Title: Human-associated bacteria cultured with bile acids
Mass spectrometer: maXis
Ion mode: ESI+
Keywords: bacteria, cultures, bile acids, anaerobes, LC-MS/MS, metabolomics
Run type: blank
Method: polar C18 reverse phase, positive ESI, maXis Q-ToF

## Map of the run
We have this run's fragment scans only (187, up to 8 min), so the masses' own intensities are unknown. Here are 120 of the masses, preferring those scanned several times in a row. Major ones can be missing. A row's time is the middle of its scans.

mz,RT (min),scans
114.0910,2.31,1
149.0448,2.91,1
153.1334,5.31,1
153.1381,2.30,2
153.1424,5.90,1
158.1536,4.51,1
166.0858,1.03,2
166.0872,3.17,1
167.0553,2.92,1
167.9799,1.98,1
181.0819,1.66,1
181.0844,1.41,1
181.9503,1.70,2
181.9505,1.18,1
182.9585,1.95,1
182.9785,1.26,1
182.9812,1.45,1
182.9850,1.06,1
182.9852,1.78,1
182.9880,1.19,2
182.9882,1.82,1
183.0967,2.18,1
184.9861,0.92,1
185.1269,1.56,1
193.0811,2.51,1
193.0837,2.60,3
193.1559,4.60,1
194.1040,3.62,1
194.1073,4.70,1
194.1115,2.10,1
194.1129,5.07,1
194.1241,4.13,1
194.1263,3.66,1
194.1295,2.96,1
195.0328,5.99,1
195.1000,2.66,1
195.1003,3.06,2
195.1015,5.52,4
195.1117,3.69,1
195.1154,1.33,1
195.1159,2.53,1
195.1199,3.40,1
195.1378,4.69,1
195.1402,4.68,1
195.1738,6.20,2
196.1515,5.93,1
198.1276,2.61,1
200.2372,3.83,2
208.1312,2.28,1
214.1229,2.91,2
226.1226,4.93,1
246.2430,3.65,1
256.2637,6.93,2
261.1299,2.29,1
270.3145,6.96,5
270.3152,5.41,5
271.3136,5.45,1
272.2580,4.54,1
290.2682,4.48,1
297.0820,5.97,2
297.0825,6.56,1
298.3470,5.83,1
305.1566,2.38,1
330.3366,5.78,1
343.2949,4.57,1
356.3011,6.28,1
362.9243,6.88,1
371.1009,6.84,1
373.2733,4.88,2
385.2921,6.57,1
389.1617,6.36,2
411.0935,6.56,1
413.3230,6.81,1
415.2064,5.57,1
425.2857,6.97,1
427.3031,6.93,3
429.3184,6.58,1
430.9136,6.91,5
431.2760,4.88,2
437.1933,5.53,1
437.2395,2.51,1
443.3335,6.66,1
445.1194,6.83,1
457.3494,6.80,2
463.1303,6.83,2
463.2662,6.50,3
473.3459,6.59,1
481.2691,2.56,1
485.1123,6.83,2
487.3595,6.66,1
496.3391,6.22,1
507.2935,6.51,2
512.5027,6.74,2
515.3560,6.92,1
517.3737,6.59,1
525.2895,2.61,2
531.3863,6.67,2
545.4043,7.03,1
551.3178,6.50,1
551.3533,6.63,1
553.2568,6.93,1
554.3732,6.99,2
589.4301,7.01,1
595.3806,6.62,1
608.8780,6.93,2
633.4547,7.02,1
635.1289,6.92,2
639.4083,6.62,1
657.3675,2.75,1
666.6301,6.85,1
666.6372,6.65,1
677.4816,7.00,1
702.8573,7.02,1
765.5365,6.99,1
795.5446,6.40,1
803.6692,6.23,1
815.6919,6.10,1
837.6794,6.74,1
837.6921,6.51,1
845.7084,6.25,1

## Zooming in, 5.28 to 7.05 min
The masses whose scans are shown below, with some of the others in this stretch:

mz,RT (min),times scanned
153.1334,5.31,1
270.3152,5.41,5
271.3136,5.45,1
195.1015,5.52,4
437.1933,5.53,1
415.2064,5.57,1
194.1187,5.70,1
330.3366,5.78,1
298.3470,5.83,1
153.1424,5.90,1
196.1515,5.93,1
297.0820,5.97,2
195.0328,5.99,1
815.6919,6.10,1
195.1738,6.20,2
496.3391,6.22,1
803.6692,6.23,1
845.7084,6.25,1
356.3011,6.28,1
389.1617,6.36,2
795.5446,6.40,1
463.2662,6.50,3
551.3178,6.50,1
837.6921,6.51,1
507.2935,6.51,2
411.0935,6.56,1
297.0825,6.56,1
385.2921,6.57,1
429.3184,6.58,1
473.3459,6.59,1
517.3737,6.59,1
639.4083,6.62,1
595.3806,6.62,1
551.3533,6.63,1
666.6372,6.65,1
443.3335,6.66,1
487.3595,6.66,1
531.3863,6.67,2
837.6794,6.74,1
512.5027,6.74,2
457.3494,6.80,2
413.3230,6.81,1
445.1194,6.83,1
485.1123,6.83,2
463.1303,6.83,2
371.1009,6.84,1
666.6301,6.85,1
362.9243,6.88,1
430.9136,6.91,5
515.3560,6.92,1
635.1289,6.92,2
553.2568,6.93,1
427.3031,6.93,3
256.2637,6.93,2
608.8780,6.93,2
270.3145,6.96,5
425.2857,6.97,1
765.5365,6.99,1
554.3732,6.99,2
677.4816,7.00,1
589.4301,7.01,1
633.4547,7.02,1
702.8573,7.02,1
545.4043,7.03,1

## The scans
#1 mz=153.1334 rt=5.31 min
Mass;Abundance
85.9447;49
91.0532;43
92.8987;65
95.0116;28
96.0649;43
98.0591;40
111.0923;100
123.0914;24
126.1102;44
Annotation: No annotation.

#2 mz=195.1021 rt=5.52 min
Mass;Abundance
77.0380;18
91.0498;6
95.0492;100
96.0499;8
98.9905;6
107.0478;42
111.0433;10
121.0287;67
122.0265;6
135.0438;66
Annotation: Likely formula C11H14O3 ([M+H]+, ion C11H15O3+). This scan alone may not settle the call.
Assigned peaks: 77.0380 C6H5+; 95.0492 C6H7O+; 111.0433 C6H7O2+ (C5H8O lost); 121.0287 C7H5O2+ (C4H10O lost); 135.0438 C8H7O2+ (C3H8O lost)

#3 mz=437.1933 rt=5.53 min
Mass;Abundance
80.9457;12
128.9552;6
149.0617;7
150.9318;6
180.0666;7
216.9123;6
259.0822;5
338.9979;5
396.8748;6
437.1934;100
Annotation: Best ion formula, uncertain: C24H30NaO6+. This scan alone may not settle the call.

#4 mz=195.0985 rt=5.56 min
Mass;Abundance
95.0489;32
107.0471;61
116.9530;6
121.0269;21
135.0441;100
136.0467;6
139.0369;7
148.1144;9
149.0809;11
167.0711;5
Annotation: Best ion formula, uncertain: C9H16NaO3+. This scan alone may not settle the call.
Assigned peaks: 95.0489 C6H7O+; 107.0471 C5H8NaO+ (C4H8O2 lost); 121.0269 C5H6NaO2+ (C4H10O lost); 139.0369 C5H8NaO3+ (C4H8 lost)

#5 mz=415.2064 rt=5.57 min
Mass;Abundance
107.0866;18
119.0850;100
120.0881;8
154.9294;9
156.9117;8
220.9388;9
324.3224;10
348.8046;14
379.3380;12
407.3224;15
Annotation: Tentatively CC(=O)OC1(C)C(OC(=O)C2(C)OC2C)CCC2(C)CC(=O)C(=C(C)C)CC21 (C22H32O6, [M+Na]+). This scan alone may not settle the call.
Possible structures for C22H32O6 [M+Na]+ (probability): CC(=O)OC1(C)C(OC(=O)C2(C)OC2C)CCC2(C)CC(=O)C(=C(C)C)CC21, p=0.67; none of these, p=0.33
Assigned peaks: 119.0850 C9H11+

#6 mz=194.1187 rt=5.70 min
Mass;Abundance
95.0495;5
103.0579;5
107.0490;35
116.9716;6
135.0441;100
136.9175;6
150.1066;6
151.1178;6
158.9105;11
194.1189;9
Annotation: The ion is C11H16NO2+. This scan alone may not settle the call.
Possible structures for C11H16NO2 [M]+ (probability): (4-carboxyphenyl)methyl-trimethylazanium, C[N+](C)(C)Cc1ccc(C(=O)O)cc1, p=0.22; none of these, p=0.78
Assigned peaks: 95.0495 C6H7O+ (C5H9NO lost); 107.0490 C7H7O+ (C4H9NO lost); 135.0441 C8H7O2+ (C3H9N lost); 194.1189 precursor

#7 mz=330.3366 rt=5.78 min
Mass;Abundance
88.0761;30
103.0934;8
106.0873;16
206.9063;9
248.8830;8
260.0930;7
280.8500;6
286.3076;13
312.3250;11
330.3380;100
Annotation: The ion is C20H44NO2+.

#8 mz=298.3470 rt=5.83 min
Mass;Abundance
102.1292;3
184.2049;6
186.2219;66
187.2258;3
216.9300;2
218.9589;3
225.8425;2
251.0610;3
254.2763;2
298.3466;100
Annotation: The ion is C20H44N+. This scan alone may not settle the call.
Assigned peaks: 184.2049 C12H26N+; 186.2219 C12H28N+; 298.3466 precursor

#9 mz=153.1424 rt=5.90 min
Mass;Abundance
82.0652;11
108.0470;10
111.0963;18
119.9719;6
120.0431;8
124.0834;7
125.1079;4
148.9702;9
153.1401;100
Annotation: Mass differences fit C3H6 to 111.0963.

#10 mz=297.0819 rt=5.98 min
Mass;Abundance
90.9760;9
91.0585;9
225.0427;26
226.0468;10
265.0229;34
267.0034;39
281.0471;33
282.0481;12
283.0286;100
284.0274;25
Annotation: Reads as siloxane background ion. This scan alone may not settle the call.

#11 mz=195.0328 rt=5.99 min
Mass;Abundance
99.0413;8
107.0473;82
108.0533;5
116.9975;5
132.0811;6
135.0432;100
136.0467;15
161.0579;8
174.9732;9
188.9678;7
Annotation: Candidate ion formulas, none certain: C7H7N4OS+, score 0.21.

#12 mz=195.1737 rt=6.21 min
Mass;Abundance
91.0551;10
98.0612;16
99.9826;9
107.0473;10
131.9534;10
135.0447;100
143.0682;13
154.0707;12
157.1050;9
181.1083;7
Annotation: The ion is C13H23O+. This scan alone may not settle the call. Much of the strong signal is not assigned to this ion.

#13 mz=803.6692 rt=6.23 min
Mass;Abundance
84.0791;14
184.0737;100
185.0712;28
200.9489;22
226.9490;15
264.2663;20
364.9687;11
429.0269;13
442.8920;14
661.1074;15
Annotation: Best ion formula, uncertain: C45H92N2O7P+. This scan alone may not settle the call.

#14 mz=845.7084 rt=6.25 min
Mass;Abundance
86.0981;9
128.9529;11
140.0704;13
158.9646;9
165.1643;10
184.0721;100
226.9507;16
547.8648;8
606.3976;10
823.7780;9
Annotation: Probably PC O-40:2, C48H94NO7P, as [M+NH4]+.
Assigned peaks: 140.0704 C7H10NO2+; 165.1643 C12H21+

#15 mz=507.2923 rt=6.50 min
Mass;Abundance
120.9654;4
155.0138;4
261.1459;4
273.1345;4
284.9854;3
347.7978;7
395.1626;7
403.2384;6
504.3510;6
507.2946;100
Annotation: Best ion formula, uncertain: C26H44NaO8+. This scan alone may not settle the call.

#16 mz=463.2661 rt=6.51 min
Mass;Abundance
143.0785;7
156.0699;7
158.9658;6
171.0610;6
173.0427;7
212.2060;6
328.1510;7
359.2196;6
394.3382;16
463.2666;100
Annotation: Best ion formula, uncertain: C24H40NaO7+. This scan alone may not settle the call.

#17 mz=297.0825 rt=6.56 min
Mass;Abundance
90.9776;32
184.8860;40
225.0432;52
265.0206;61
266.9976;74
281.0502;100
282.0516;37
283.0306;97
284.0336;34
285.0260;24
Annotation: Reads as siloxane background ion. This scan alone may not settle the call.

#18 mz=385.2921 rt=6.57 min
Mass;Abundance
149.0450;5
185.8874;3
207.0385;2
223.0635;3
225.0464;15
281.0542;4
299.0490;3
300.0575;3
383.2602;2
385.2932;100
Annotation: Reads as siloxane background ion. This scan alone may not settle the call.

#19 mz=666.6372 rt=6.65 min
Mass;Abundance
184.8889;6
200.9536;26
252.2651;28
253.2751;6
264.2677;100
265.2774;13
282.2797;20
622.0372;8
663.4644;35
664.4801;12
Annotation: Probably Cer 42:1;O3, C42H83NO4, as [M+H]+.
Assigned peaks: 264.2677 C18H34N+; 282.2797 C18H36NO+

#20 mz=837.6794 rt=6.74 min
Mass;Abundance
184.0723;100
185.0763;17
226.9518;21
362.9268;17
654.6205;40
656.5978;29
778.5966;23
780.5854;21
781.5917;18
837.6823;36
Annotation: The ion is C47H95N2NaO6P+. This scan alone may not settle the call.
Assigned peaks: 654.6205 C44H80NO2+; 837.6823 precursor

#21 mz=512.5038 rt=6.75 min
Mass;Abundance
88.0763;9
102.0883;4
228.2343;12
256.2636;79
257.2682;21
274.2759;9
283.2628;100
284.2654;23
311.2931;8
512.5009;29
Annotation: The ion is C32H66NO3+. This scan alone may not settle the call.
Assigned peaks: 88.0763 C4H10NO+; 256.2636 C16H34NO+; 283.2628 C18H35O2+; 311.2931 C20H39O2+; 512.5009 precursor

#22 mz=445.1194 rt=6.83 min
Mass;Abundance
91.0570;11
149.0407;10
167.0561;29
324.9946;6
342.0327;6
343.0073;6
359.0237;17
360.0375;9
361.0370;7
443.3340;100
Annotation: Best ion formula, uncertain: C23H20F3N2O2S+. This ion alone may not settle the call.

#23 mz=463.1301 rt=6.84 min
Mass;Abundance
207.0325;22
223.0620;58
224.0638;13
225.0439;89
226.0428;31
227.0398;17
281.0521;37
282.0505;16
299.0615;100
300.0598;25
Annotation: No confident match or formula.

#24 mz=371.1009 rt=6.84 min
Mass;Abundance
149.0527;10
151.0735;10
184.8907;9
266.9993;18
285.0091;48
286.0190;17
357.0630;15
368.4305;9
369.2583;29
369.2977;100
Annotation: Reads as siloxane background ion. This scan alone may not settle the call.

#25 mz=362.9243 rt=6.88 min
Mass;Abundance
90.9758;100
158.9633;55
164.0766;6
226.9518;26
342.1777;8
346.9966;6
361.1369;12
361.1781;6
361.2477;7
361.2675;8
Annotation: Reads as salt cluster ion.

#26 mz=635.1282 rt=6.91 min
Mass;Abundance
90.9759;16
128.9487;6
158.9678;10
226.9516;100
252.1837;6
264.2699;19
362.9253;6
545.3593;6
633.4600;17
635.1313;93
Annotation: Reads as inorganic or metal-containing ion. This scan alone may not settle the call.

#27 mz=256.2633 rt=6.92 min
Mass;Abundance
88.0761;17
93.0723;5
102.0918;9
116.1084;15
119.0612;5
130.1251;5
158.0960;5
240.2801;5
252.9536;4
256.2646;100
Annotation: Likely formula C16H33NO ([M+H]+, ion C16H34NO+).

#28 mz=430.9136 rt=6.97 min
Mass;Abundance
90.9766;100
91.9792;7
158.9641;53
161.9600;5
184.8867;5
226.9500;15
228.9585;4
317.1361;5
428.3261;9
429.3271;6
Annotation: Reads as salt cluster ion.

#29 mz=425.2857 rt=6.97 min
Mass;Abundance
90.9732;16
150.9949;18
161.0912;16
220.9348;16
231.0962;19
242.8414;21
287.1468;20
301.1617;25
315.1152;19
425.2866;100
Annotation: Best ion formula, uncertain: C22H42NaO6+. This scan alone may not settle the call. Much of the strong signal is not assigned to this ion.

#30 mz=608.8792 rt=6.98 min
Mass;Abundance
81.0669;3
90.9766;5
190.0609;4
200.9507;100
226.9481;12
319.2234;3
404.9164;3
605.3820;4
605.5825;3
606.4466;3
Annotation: Reads as inorganic or metal-containing ion.

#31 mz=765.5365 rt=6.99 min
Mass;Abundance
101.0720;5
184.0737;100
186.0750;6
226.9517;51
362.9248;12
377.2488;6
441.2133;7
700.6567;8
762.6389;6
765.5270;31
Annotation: Best ion formula, uncertain: C39H78N2O10P+. This scan alone may not settle the call.
Assigned peaks: 184.0737 C5H15NO4P+; 186.0750 C8H12NO4+; 377.2488 C26H33O2+

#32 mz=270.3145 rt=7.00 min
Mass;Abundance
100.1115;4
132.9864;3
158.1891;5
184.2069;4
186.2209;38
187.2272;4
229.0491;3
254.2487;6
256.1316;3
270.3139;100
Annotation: Best ion formula, uncertain: C18H40N+. Likely class: Organonitrogen compounds.
Assigned peaks: 100.1115 C6H14N+; 184.2069 C12H26N+ (C6H14 lost); 186.2209 C12H28N+ (C6H12 lost); 270.3139 precursor

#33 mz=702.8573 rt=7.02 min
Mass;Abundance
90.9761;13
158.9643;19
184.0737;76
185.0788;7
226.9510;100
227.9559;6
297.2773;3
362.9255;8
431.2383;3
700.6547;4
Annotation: Probably not a sample metabolite as such: salt cluster ion, C7H14O21P2Na9+. This scan alone may not settle the call.

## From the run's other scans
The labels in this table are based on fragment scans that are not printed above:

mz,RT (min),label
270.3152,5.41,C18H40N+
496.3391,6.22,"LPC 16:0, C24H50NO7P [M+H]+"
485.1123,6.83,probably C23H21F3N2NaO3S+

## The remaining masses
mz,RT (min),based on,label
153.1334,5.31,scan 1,not assigned
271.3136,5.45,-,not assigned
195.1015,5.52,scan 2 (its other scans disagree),probably C11H14O3 [M+H]+
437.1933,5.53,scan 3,tentatively C24H30NaO6+
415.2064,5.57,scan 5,"tentatively CC(=O)OC1(C)C(OC(=O)C2(C)OC2C)CCC2(C)CC(=O)C(=C(C)C)CC21, C22H32O6 [M+Na]+"
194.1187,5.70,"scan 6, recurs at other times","probably C11H16NO2+ (perhaps background, or a peak's tail)"
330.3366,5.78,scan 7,probably C20H44NO2+
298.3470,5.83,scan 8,probably C20H44N+
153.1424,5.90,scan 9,not assigned
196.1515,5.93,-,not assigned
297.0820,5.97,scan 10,probably a siloxane background ion
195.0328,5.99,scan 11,not assigned
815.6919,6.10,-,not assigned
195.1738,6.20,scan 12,probably C13H23O+ (the spectrum may be mixed)
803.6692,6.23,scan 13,tentatively C45H92N2O7P+
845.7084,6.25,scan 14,"likely PC O-40:2, C48H94NO7P [M+NH4]+"
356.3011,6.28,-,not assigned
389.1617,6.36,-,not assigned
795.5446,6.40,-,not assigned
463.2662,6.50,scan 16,tentatively C24H40NaO7+
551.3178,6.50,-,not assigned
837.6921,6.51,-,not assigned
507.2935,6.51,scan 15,tentatively C26H44NaO8+
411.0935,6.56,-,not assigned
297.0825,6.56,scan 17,probably a siloxane background ion
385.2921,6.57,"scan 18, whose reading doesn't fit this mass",not assigned
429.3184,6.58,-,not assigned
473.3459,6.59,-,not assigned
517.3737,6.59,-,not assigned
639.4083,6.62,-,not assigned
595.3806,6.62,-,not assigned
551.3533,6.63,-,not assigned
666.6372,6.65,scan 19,"likely Cer 42:1;O3, C42H83NO4 [M+H]+"
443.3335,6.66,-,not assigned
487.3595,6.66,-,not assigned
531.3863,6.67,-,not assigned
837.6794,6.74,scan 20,probably C47H95N2NaO6P+
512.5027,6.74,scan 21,probably C32H66NO3+
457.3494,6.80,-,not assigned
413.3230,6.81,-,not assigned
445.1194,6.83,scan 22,tentatively C23H20F3N2O2S+
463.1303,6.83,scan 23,not assigned
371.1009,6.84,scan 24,probably a siloxane background ion
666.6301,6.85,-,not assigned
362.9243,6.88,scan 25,probably a salt cluster ion
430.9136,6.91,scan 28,probably a salt cluster ion
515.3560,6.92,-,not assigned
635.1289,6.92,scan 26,probably an inorganic or metal-containing ion
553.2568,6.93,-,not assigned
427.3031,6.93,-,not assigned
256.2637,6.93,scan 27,probably C16H33NO [M+H]+
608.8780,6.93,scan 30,probably an inorganic or metal-containing ion
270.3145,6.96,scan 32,tentatively C18H40N+
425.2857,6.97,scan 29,tentatively C22H42NaO6+ (the spectrum may be mixed)
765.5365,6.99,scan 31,tentatively C39H78N2O10P+
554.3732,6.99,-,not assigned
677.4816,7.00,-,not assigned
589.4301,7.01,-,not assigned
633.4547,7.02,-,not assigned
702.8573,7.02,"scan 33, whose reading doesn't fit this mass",not assigned
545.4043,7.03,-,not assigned